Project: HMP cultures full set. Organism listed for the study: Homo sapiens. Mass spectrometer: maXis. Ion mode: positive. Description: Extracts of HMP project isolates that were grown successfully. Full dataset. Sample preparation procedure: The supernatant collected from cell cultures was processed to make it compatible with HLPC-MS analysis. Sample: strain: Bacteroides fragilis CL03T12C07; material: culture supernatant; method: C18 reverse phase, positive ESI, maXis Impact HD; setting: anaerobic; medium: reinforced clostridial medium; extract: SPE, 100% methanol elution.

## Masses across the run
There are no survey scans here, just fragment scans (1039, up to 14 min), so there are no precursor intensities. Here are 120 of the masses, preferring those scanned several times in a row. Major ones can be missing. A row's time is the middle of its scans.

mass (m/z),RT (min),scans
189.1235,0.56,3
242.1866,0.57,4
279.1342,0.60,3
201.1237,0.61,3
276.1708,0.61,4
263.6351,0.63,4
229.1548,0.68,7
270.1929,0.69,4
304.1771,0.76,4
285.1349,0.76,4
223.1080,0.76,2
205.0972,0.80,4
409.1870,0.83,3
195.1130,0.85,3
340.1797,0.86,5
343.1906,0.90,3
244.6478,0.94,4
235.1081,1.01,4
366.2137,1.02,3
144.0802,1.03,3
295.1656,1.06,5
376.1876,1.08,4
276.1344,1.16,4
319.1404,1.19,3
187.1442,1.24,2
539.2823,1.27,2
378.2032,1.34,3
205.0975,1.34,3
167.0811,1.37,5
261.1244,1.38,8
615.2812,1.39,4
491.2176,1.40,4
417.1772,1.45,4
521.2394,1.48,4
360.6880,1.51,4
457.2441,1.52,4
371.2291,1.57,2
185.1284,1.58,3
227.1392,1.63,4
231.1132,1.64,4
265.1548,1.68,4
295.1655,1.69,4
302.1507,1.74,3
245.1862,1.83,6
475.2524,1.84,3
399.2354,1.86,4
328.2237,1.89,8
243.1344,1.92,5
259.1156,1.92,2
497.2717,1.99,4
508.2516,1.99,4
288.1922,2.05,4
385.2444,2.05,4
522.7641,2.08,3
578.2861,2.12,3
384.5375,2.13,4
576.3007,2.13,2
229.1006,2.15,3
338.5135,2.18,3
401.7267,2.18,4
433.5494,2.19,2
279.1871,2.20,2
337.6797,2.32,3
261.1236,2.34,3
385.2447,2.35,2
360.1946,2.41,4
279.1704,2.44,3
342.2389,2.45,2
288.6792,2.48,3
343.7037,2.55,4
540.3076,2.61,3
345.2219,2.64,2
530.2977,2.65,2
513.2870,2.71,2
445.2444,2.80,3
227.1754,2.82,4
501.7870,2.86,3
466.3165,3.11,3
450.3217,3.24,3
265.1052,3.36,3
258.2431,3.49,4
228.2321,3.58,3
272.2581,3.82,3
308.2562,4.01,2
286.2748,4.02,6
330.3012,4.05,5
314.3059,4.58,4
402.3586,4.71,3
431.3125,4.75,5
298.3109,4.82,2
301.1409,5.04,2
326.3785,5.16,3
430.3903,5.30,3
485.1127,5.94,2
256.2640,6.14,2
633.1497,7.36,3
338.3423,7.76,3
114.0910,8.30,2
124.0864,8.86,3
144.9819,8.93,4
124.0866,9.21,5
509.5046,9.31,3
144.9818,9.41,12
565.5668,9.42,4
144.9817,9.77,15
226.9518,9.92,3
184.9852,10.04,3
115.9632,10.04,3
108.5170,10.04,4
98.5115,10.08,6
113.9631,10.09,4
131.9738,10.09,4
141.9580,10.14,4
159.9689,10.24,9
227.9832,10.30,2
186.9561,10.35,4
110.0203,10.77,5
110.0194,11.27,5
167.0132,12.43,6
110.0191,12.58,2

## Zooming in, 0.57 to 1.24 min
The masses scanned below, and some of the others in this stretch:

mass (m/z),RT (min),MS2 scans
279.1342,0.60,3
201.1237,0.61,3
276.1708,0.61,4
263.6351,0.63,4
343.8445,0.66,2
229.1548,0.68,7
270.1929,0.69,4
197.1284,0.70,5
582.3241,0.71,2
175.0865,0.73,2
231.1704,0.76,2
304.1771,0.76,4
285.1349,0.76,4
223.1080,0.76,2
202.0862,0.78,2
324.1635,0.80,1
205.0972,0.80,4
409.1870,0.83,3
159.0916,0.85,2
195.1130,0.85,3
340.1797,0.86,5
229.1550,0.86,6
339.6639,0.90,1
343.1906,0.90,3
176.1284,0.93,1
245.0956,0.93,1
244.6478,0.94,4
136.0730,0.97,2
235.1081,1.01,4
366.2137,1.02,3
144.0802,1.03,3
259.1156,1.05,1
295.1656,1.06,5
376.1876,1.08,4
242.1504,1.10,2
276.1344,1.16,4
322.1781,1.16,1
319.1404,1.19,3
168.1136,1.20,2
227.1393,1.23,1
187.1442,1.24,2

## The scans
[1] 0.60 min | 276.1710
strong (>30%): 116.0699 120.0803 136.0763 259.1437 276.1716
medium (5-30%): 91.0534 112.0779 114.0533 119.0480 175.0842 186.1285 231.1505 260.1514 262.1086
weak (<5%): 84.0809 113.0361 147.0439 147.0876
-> Likely formula C15H21N3O2 ([M+H]+, ion C15H22N3O2+). Estimated probability 0.71. Likely class: Carboxylic acids and derivatives.
Peak assignments:
- m/z 276.1716 precursor
- m/z 260.1514 C15H20N2O2+•
- m/z 259.1437 C15H19N2O2+ (NH3 lost)
- m/z 186.1285 C13H16N+ (C2H6N2O2 lost)
- m/z 136.0763 C8H10NO+
- m/z 120.0803 C8H10N+
- m/z 119.0480 C8H7O+
- m/z 116.0699 C5H10NO2+
- m/z 91.0534 C7H7+
- m/z 84.0809 C5H10N+
Ranked candidates for C15H21N3O2 [M+H]+:
- 0.22 3-(4-aminobutyl)-6-benzylpiperazine-2,5-dione, NCCCCC1NC(=O)C(Cc2ccccc2)NC1=O
- 0.06 CC(C)C1(C)N=C(C(N)Cc2ccc(O)cc2)NC1=O
- 0.72 none of these

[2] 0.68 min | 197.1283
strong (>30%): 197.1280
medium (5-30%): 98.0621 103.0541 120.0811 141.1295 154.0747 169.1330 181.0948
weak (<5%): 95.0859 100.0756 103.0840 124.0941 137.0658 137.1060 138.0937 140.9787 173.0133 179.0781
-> Ion formula C10H17N2O2+; adduct and structure open. Estimated probability 0.93.
Peak assignments:
- m/z 197.1280 precursor
- m/z 169.1330 C9H17N2O+ (CO lost)
- m/z 137.1060 C8H13N2+ (C2H4O2 lost)
- m/z 120.0811 C8H10N+ (C2H7NO2 lost)
- m/z 103.0541 C8H7+
- m/z 100.0756 C5H10NO+ (C5H7NO lost)
- m/z 95.0859 C7H11+

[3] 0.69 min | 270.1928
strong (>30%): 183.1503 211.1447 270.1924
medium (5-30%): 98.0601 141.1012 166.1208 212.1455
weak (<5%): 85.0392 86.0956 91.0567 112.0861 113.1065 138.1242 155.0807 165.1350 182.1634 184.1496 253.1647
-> Likely formula C12H23N5O2 ([M+H]+, ion C12H24N5O2+). Estimated probability 0.95. Likely class: Carboxylic acids and derivatives.
Peak assignments:
- m/z 270.1924 precursor
- m/z 253.1647 C12H21N4O2+ (NH3 lost)
- m/z 211.1447 C11H19N2O2+ (CH5N3 lost)
- m/z 182.1634 C10H20N3+ (C2H4N2O2 lost)
- m/z 165.1350 C5H17N4O2+
- m/z 141.1012 C7H13N2O+
- m/z 113.1065 C6H13N2+
- m/z 98.0601 C5H8NO+
- m/z 86.0956 C5H12N+
- m/z 85.0392 C3H5N2O+
Ranked candidates for C12H23N5O2 [M+H]+:
- 0.44 cyclo(L-Leu-Arg), CC(C)CC1NC(=O)C(CCCNC(=N)N)NC1=O
- 0.07 CCC(C)C1NC(=O)C(CCCNC(=N)N)NC1=O (in silico)
- 0.49 none of these

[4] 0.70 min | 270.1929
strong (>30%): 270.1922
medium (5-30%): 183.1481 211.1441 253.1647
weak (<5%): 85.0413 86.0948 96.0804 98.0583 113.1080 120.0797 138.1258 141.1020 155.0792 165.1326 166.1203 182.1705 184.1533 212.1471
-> Likely formula C12H23N5O2 ([M+H]+, ion C12H24N5O2+). Estimated probability 0.97. Likely class: Carboxylic acids and derivatives.
Peak assignments:
- m/z 270.1922 precursor
- m/z 253.1647 C12H21N4O2+ (NH3 lost)
- m/z 211.1441 C11H19N2O2+ (CH5N3 lost)
- m/z 183.1481 C10H19N2O+ (C2H5N3O lost)
- m/z 166.1203 C8H14N4+•
- m/z 141.1020 C7H13N2O+
Ranked candidates for C12H23N5O2 [M+H]+:
- 0.44 cyclo(L-Leu-Arg), CC(C)CC1NC(=O)C(CCCNC(=N)N)NC1=O
- 0.07 CCC(C)C1NC(=O)C(CCCNC(=N)N)NC1=O (in silico)
- 0.49 none of these

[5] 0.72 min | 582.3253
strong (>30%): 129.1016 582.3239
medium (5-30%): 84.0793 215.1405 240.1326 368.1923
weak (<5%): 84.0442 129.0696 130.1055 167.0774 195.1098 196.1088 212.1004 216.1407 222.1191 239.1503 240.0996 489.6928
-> Likely formula C26H43N7O8 ([M+H]+, ion C26H44N7O8+). Estimated probability 0.95. Likely class: Polypeptides.
Peak assignments:
- m/z 582.3239 precursor
- m/z 368.1923 C16H26N5O5+
- m/z 240.1326 C11H18N3O3+
- m/z 239.1503 C11H19N4O2+
- m/z 222.1191 C6H16N5O4+
- m/z 215.1405 C13H17N3+•
- m/z 129.1016 C6H13N2O+
- m/z 129.0696 C10H9+
- m/z 84.0442 C4H6NO+

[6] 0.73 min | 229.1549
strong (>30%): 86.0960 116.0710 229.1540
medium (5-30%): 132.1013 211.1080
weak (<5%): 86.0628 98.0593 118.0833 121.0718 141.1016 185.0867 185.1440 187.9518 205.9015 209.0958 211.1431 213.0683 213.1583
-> Likely formula C11H20N2O3 ([M+H]+, ion C11H21N2O3+). Estimated probability 0.95. Likely class: Carboxylic acids and derivatives.
Peak assignments:
- m/z 229.1540 precursor
- m/z 211.1431 C11H19N2O2+ (H2O lost)
- m/z 141.1016 C7H13N2O+ (C4H8O2 lost)
- m/z 132.1013 C6H14NO2+ (C5H7NO lost)
- m/z 116.0710 C5H10NO2+
- m/z 86.0960 C5H12N+
Ranked candidates for C11H20N2O3 [M+H]+:
- 0.10 H-Ile-Pro-OH, CCC(C)C(N)C(=O)N1CCCC1C(=O)O
- 0.06 Leucylproline, CC(C)CC(N)C(=O)N1CCCC1C(=O)O
- 0.84 none of these

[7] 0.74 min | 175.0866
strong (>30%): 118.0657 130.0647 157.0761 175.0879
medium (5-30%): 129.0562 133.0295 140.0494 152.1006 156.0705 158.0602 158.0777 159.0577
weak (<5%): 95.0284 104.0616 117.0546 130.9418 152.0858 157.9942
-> Likely formula C10H10N2O ([M+H]+, ion C10H11N2O+). Estimated probability 0.96.
Peak assignments:
- m/z 175.0879 precursor
- m/z 158.0602 C10H8NO+ (NH3 lost)
- m/z 157.0761 C10H9N2+ (H2O lost)
- m/z 140.0494 C10H6N+ (H2O + NH3 lost)
- m/z 130.0647 C9H8N+ (CH3NO lost)
- m/z 118.0657 C8H8N+ (C2H3NO lost)
Ranked candidates for C10H10N2O [M+H]+:
- 0.33 2-amino-1-(1H-indol-3-yl)ethanone, NCC(=O)c1c[nH]c2ccccc12
- 0.67 none of these

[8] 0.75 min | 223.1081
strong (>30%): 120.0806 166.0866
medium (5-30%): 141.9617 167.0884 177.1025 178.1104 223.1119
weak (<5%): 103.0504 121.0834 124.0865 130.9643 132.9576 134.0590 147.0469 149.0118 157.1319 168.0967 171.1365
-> Neutral formula C11H14N2O3 ([M+H]+); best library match Glycyl-L-phenylalanine, SMILES NCC(=O)NC(Cc1ccccc1)C(=O)O. (Organic acids and derivatives / Carboxylic acids and derivatives).
Peak assignments:
- m/z 177.1025 C10H13N2O+ (CH2O2 lost)
- m/z 166.0866 C9H12NO2+ (piece *NC(Cc1ccccc1)C(=O)O)
- m/z 120.0806 C8H10N+ phenylalanine immonium
- m/z 103.0504 C3H7N2O2+

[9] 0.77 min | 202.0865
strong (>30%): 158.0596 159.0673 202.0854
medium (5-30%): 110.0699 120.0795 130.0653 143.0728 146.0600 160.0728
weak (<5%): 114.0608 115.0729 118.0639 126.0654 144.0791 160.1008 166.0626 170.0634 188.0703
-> Ion formula C12H12NO2+; adduct and structure open. Estimated probability 0.95.
Peak assignments:
- m/z 202.0854 precursor
- m/z 159.0673 C10H9NO+•
- m/z 158.0596 C10H8NO+ (C2H4O lost)
- m/z 146.0600 C9H8NO+ (C3H4O lost)
- m/z 130.0653 C9H8N+ (C3H4O2 lost)
- m/z 120.0795 C8H10N+ (C4H2O2 lost)

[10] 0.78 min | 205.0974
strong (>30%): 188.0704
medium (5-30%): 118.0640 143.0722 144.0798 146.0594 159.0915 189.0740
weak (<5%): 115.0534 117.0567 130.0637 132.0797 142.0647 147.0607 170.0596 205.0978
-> Tryptophan, C11H12N2O2, [M+H]+, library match (level 2). SMILES NC(Cc1c[nH]c2ccccc12)C(=O)O The spectrum does not separate it from O=C(O)CNCc1c[nH]c2ccccc12. (Indoles and derivatives).
Peak assignments:
- m/z 205.0978 precursor
- m/z 188.0704 C11H10NO2+ (NH3 lost)
- m/z 170.0596 C11H8NO+ (H2O + NH3 lost)
- m/z 159.0915 C10H11N2+ (CH2O2 lost)
- m/z 146.0594 C9H8NO+ (C2H5NO lost)
- m/z 144.0798 C10H10N+ (CH3NO2 lost)
- m/z 142.0647 C10H8N+ (CH5NO2 lost)
- m/z 132.0797 C9H10N+ (C2H3NO2 lost)
- m/z 130.0637 C9H8N+ (C2H5NO2 lost)
- m/z 118.0640 C8H8N+ (C3H5NO2 lost)
- m/z 115.0534 C9H7+ (C2H6N2O2 lost)

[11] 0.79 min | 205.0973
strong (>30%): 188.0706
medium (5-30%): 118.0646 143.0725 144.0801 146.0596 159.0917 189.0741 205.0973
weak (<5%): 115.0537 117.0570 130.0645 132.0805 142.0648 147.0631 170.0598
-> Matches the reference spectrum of Tryptophan. Formula C11H12N2O2, ion [M+H]+, structure NC(Cc1c[nH]c2ccccc12)C(=O)O. The spectrum does not separate it from O=C(O)CNCc1c[nH]c2ccccc12. Compound class: Indoles and derivatives.
Peak assignments:
- m/z 205.0973 precursor
- m/z 188.0706 C11H10NO2+ (NH3 lost)
- m/z 170.0598 C11H8NO+ (H2O + NH3 lost)
- m/z 159.0917 C10H11N2+ (CH2O2 lost)
- m/z 146.0596 C9H8NO+ (C2H5NO lost)
- m/z 144.0801 C10H10N+ (CH3NO2 lost)
- m/z 142.0648 C10H8N+ (CH5NO2 lost)
- m/z 132.0805 C9H10N+ (C2H3NO2 lost)
- m/z 130.0645 C9H8N+ (C2H5NO2 lost)
- m/z 118.0646 C8H8N+ (C3H5NO2 lost)
- m/z 115.0537 C9H7+ (C2H6N2O2 lost)

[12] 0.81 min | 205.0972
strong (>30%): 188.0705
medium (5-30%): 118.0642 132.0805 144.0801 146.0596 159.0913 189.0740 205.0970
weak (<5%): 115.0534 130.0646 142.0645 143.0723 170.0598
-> Level 2: Tryptophan | C11H12N2O2 | [M+H]+ | NC(Cc1c[nH]c2ccccc12)C(=O)O The spectrum does not separate it from O=C(O)CNCc1c[nH]c2ccccc12. Class: Indoles and derivatives.
Peak assignments:
- m/z 205.0970 precursor
- m/z 188.0705 C11H10NO2+ (NH3 lost)
- m/z 170.0598 C11H8NO+ (H2O + NH3 lost)
- m/z 159.0913 C10H11N2+ (CH2O2 lost)
- m/z 146.0596 C9H8NO+ (C2H5NO lost)
- m/z 144.0801 C10H10N+ (CH3NO2 lost)
- m/z 142.0645 C10H8N+ (CH5NO2 lost)
- m/z 132.0805 C9H10N+ (C2H3NO2 lost)
- m/z 130.0646 C9H8N+ (C2H5NO2 lost)
- m/z 118.0642 C8H8N+ (C3H5NO2 lost)
- m/z 115.0534 C9H7+ (C2H6N2O2 lost)

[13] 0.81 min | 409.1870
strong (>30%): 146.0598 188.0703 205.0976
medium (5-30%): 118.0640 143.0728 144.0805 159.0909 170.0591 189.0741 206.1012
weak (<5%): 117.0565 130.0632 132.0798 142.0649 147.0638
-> Comes out with scan 10, and the two masses fit one molecule, C11H12N2O2, as [M+H]+ there and [2M+H]+ here. So this ion is probably C22H25N4O4+.
Peak assignments:
- m/z 205.0976 C11H13N2O2+
- m/z 188.0703 C11H10NO2+
- m/z 170.0591 C11H8NO+
- m/z 159.0909 C10H11N2+
- m/z 146.0598 C9H8NO+
- m/z 144.0805 C10H10N+
- m/z 132.0798 C9H10N+
- m/z 118.0640 C8H8N+

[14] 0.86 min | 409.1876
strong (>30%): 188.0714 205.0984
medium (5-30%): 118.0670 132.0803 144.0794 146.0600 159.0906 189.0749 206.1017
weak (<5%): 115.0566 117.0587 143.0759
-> Appears at about the same time as scan 10, and together they fit one molecule, C11H12N2O2, as [M+H]+ there and [2M+H]+ here. The ion is then C22H25N4O4+.
Peak assignments:
- m/z 188.0714 C11H10NO2+
- m/z 159.0906 C10H11N2+
- m/z 146.0600 C9H8NO+
- m/z 144.0794 C10H10N+
- m/z 132.0803 C9H10N+

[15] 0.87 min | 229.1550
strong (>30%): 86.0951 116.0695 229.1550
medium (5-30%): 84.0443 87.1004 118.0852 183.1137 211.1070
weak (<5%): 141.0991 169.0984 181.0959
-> Likely formula C11H20N2O3 ([M+H]+, ion C11H21N2O3+). Estimated probability 0.97. Likely class: Carboxylic acids and derivatives.
Peak assignments:
- m/z 229.1550 precursor
- m/z 183.1137 C9H15N2O2+ (C2H6O lost)
- m/z 118.0852 C5H12NO2+
- m/z 116.0695 C5H10NO2+
- m/z 86.0951 C5H12N+
- m/z 84.0443 C4H6NO+
Ranked candidates for C11H20N2O3 [M+H]+:
- 0.19 H-Ile-Pro-OH, CCC(C)C(N)C(=O)N1CCCC1C(=O)O
- 0.10 Leucylproline, CC(C)CC(N)C(=O)N1CCCC1C(=O)O
- 0.71 none of these

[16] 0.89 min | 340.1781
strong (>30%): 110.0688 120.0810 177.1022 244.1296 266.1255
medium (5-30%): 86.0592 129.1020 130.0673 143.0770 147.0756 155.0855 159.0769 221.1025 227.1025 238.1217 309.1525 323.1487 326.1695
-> By mass alone: 155.0855 C12H11+, 120.0810 C8H10N+, 86.0592 C4H8NO+. Commonly read as 120.0810 (phenylalanine immonium), though other structures fit.

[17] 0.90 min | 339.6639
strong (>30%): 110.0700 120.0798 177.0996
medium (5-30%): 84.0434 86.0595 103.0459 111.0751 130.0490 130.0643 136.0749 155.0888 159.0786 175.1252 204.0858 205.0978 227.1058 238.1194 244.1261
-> By mass alone: 130.0643 C9H8N+, 130.0490 C5H8NO3+, 86.0595 C4H8NO+. Commonly read as 130.0643 (indole methylene), though other structures fit.

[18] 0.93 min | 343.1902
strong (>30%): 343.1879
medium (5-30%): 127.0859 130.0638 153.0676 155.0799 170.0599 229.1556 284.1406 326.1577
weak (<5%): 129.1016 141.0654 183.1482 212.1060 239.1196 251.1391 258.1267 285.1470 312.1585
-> Tentative composition C17H23N6O2+. A better scan would help confirm this. Estimated probability 0.54.
Peak assignments:
- m/z 343.1879 precursor
- m/z 326.1577 C17H20N5O2+ (NH3 lost)
- m/z 284.1406 C16H18N3O2+ (CH5N3 lost)
- m/z 251.1391 C16H17N3+•
- m/z 229.1556 C14H19N3+•
- m/z 212.1060 C14H14NO+
- m/z 183.1482 C10H19N2O+
- m/z 170.0599 C11H8NO+
- m/z 141.0654 C6H9N2O2+
- m/z 130.0638 C9H8N+
- m/z 129.1016 C6H13N2O+
- m/z 127.0859 C6H11N2O+
Ranked candidates for C17H22N6O2 [M+H]+:
- 0.25 NC(N)=NCCCC1NC(=O)C(Cc2c[nH]c3ccccc23)NC1=O
- 0.75 none of these

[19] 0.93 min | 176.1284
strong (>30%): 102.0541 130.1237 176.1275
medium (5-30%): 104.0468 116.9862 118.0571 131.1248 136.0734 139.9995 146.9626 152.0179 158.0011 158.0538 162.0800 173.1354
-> Likely formula C8H17NO3 ([M+H]+, ion C8H18NO3+).

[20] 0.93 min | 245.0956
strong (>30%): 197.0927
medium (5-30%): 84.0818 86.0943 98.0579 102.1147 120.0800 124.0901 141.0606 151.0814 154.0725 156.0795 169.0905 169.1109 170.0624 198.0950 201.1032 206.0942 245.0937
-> Tentative composition C10H17N2O3S+. Estimated probability 0.60.
Peak assignments:
- m/z 245.0937 precursor
- m/z 197.0927 C9H13N2O3+ (CH4S lost)
- m/z 170.0624 C8H12NOS+ (C2H5NO2 lost)
- m/z 154.0725 C7H10N2O2+•
- m/z 120.0800 C8H10N+

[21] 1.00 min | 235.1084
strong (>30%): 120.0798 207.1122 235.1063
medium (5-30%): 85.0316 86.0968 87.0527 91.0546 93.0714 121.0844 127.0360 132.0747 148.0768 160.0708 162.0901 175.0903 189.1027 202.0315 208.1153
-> Tentatively CYCLO(-PHE-SER), O=C1NC(Cc2ccccc2)C(=O)NC1CO or a related isomer (C12H14N2O3, [M+H]+). Estimated probability 0.68. Likely class: Carboxylic acids and derivatives.
Peak assignments:
- m/z 235.1063 precursor
- m/z 207.1122 C11H15N2O2+ (CO lost)
- m/z 189.1027 C11H13N2O+ (CH2O2 lost)
- m/z 162.0901 C10H12NO+ (C2H3NO2 lost)
- m/z 120.0798 C8H10N+
- m/z 91.0546 C7H7+

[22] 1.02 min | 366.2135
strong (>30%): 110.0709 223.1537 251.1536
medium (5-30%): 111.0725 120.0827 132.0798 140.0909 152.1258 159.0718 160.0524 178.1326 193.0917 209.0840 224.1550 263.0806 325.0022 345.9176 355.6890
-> Tentative composition C17H28N5O4+.

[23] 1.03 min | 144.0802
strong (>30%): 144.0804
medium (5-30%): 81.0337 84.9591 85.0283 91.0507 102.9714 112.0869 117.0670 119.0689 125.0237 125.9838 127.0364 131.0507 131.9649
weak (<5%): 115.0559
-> Tentative composition C10H10N+. A better scan would help confirm this.

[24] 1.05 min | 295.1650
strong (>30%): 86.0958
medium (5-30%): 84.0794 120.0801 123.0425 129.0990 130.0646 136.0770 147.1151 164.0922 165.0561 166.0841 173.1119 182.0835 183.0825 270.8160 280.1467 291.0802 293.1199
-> Likely formula C15H22N2O4 ([M+H]+, ion C15H23N2O4+). Estimated probability 0.92. Likely class: Carboxylic acids and derivatives.
Peak assignments:
- m/z 182.0835 C12H10N2+•
- m/z 164.0922 C6H14NO4+
- m/z 147.1151 C11H15+
- m/z 130.0646 C9H8N+
- m/z 123.0425 C7H7O2+
- m/z 120.0801 C8H10N+
- m/z 86.0958 C5H12N+
- m/z 84.0794 C5H10N+
Ranked candidates for C15H22N2O4 [M+H]+:
- 0.14 H-Leu-Tyr-OH, CC(C)CC(N)C(=O)NC(Cc1ccc(O)cc1)C(=O)O
- 0.08 Ile-Tyr, CCC(C)C(N)C(=O)NC(Cc1ccc(O)cc1)C(=O)O
- 0.78 none of these

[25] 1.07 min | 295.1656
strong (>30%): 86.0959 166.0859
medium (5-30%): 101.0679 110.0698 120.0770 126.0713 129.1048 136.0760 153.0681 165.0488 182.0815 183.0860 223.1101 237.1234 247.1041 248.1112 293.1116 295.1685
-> Tentatively H-Leu-Tyr-OH, CC(C)CC(N)C(=O)NC(Cc1ccc(O)cc1)C(=O)O or a related isomer (C15H22N2O4, [M+H]+). Estimated probability 0.51. Likely class: Carboxylic acids and derivatives.
Peak assignments:
- m/z 237.1234 C12H17N2O3+ (C3H6O lost)
- m/z 182.0815 C9H12NO3+
- m/z 166.0859 C9H12NO2+
- m/z 136.0760 C8H10NO+
- m/z 86.0959 C5H12N+

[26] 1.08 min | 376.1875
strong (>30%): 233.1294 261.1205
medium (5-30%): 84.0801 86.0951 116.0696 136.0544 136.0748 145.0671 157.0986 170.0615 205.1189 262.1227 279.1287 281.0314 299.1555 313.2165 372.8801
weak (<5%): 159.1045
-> Tentative composition C19H26N3O5+. Estimated probability 0.58.
Peak assignments:
- m/z 233.1294 C13H17N2O2+
- m/z 205.1189 C8H17N2O4+
- m/z 136.0748 C8H10NO+
- m/z 116.0696 C5H10NO2+
- m/z 86.0951 C5H12N+
- m/z 84.0801 C5H10N+
Ranked candidates for C19H25N3O5 [M+H]+:
- 0.15 Pro-Tyr-Pro, O=C(NC(Cc1ccc(O)cc1)C(=O)N1CCCC1C(=O)O)C1CCCN1
- 0.05 O=C(NC(Cc1ccccc1O)C(=O)N1CCCC1C(=O)O)C1CCCN1 (in silico)
- 0.04 O=C(NC(Cc1cccc(O)c1)C(=O)N1CCCC1C(=O)O)C1CCCN1 (in silico)
- 0.76 none of these

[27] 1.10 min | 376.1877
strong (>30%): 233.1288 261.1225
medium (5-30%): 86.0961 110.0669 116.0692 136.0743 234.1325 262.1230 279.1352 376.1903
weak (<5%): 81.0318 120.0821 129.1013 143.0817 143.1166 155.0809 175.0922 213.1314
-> Likely Pro-Tyr-Pro, O=C(NC(Cc1ccc(O)cc1)C(=O)N1CCCC1C(=O)O)C1CCCN1 or a close isomer (C19H25N3O5, [M+H]+). Estimated probability 0.71.
Peak assignments:
- m/z 261.1225 C14H17N2O3+
- m/z 233.1288 C13H17N2O2+
- m/z 136.0743 C8H10NO+
- m/z 116.0692 C5H10NO2+
- m/z 86.0961 C5H12N+

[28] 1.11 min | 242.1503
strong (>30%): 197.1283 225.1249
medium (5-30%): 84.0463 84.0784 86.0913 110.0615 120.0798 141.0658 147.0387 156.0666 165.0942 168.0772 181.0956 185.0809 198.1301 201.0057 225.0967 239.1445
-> Tentative composition C11H20N3O3+.

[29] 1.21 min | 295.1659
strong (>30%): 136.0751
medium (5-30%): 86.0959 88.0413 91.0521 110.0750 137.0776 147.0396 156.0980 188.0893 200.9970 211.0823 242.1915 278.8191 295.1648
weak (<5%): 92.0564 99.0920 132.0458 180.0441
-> Tentatively H-Tyr-Leu-OH, CC(C)CC(NC(=O)C(N)Cc1ccc(O)cc1)C(=O)O or a related isomer (C15H22N2O4, [M+H]+). Estimated probability 0.58. Likely class: Carboxylic acids and derivatives.
Peak assignments:
- m/z 295.1648 precursor
- m/z 147.0396 C4H7N2O4+
- m/z 136.0751 C8H10NO+
- m/z 99.0920 C5H11N2+
- m/z 86.0959 C5H12N+

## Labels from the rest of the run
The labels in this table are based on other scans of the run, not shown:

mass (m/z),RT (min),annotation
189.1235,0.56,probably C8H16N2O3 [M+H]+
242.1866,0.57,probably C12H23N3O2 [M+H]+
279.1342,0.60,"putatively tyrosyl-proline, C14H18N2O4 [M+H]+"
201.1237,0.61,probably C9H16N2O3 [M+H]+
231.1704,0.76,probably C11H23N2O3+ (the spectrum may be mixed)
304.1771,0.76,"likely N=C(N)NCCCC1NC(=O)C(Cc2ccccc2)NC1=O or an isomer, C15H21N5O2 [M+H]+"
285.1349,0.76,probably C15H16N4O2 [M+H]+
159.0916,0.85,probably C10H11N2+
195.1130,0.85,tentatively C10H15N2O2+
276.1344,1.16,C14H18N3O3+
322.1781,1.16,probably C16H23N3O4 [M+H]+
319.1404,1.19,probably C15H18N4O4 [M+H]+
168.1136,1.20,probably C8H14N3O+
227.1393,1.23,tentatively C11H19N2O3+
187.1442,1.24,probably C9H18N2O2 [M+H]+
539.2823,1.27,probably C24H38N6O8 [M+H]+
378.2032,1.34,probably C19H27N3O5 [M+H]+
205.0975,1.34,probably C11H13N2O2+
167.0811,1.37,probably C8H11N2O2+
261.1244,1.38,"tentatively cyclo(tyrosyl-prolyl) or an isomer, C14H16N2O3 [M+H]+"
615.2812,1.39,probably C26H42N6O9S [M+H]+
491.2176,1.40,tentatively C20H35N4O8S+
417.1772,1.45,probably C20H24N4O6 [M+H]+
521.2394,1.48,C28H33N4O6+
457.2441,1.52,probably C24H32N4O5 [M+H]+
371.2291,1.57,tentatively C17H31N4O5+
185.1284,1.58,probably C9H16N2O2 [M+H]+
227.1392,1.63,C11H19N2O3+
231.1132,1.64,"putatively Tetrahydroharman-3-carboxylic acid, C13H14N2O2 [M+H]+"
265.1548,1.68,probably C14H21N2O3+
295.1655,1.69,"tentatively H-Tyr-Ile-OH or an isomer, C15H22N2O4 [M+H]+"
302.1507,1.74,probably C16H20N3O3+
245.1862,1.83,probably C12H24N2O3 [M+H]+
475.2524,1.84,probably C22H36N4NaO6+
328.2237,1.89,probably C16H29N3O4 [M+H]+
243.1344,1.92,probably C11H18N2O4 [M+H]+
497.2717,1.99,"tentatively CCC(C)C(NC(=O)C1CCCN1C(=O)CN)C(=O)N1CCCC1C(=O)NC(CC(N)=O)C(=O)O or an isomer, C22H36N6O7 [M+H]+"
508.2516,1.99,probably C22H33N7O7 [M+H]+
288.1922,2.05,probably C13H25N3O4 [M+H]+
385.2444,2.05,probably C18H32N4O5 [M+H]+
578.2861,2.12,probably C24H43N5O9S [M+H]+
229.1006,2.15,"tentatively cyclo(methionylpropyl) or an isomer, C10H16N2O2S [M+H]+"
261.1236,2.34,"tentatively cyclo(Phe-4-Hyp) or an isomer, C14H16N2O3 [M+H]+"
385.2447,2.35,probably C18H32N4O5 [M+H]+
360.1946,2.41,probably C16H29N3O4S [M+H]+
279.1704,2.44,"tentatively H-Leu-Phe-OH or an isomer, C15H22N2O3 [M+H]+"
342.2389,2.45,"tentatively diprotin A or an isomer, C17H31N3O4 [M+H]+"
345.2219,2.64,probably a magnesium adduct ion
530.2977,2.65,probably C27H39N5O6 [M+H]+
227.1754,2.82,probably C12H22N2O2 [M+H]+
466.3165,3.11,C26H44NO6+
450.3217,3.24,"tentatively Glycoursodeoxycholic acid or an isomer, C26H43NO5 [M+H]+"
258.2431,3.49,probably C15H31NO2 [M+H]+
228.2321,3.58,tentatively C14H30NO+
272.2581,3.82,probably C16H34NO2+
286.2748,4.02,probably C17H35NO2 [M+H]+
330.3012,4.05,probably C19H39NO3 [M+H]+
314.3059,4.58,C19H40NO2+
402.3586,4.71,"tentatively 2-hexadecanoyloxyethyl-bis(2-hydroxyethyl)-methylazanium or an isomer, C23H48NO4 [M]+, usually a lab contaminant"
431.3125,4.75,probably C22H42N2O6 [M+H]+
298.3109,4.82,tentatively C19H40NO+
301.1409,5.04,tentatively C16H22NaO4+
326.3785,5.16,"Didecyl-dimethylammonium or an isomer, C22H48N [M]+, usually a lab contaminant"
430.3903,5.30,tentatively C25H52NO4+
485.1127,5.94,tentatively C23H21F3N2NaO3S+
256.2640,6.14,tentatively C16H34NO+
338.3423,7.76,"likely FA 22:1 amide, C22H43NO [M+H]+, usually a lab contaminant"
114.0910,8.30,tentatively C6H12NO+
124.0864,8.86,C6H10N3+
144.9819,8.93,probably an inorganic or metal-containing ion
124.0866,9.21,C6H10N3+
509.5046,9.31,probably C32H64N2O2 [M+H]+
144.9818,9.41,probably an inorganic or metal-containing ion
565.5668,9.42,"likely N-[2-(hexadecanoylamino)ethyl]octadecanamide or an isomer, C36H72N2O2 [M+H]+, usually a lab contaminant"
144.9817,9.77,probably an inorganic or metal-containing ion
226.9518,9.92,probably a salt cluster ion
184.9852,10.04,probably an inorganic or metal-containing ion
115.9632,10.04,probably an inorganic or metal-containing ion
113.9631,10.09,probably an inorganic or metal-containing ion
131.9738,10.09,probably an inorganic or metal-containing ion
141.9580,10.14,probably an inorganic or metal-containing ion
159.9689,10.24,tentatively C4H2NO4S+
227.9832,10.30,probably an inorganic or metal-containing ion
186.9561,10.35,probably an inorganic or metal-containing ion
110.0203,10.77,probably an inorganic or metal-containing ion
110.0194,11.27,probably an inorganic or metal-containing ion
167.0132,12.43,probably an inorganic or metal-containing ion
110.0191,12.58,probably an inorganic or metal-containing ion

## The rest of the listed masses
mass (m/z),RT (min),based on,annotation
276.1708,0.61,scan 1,probably C15H21N3O2 [M+H]+
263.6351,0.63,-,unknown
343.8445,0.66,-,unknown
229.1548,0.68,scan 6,probably C11H20N2O3 [M+H]+
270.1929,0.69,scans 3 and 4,probably C12H23N5O2 [M+H]+
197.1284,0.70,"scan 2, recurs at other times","C10H17N2O2+ (perhaps background, or a peak's tail)"
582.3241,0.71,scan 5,probably C26H43N7O8 [M+H]+
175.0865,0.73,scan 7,probably C10H10N2O [M+H]+
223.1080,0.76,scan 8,"putatively Glycyl-L-phenylalanine, C11H14N2O3 [M+H]+"
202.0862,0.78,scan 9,C12H12NO2+
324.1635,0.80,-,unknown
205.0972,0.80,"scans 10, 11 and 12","putatively Tryptophan or an isomer, C11H12N2O2 [M+H]+"
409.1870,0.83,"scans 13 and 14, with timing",probably [2M+H]+ of the molecule that gives 205.0972 (putatively Tryptophan or an isomer)
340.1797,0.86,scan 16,unknown
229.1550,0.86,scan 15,probably C11H20N2O3 [M+H]+
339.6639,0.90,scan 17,unknown
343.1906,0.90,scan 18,tentatively C17H23N6O2+
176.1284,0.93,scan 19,probably C8H17NO3 [M+H]+
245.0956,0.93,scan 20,tentatively C10H17N2O3S+
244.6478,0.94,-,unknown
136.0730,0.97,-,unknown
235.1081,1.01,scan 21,"tentatively CYCLO(-PHE-SER) or an isomer, C12H14N2O3 [M+H]+"
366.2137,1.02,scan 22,tentatively C17H28N5O4+
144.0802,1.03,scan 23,tentatively C10H10N+
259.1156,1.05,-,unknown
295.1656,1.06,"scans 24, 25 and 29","tentatively H-Leu-Tyr-OH or an isomer, C15H22N2O4 [M+H]+"
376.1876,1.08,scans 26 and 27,"likely Pro-Tyr-Pro or an isomer, C19H25N3O5 [M+H]+"
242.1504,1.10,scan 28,tentatively C11H20N3O3+
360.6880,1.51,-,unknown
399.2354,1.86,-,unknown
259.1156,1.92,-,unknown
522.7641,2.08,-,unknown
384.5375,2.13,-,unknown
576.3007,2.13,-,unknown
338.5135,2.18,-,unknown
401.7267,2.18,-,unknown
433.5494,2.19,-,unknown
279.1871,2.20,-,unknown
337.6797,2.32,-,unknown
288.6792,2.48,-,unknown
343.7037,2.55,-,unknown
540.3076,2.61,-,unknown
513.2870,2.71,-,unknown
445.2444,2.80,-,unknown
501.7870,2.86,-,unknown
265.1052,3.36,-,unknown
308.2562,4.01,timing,probably [M+Na]+ of the molecule that gives 286.2748 (C17H35NO2)
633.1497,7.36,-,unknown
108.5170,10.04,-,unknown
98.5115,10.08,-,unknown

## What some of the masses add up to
- At 0.80 min, 2 masses probably come from one molecule, putatively Tryptophan or an isomer (C11H12N2O2): 205.0972 [M+H]+ and 409.1870 [2M+H]+.
- At 4.02 min, 2 masses probably come from one molecule, C17H35NO2: 286.2748 [M+H]+ and 308.2562 [M+Na]+.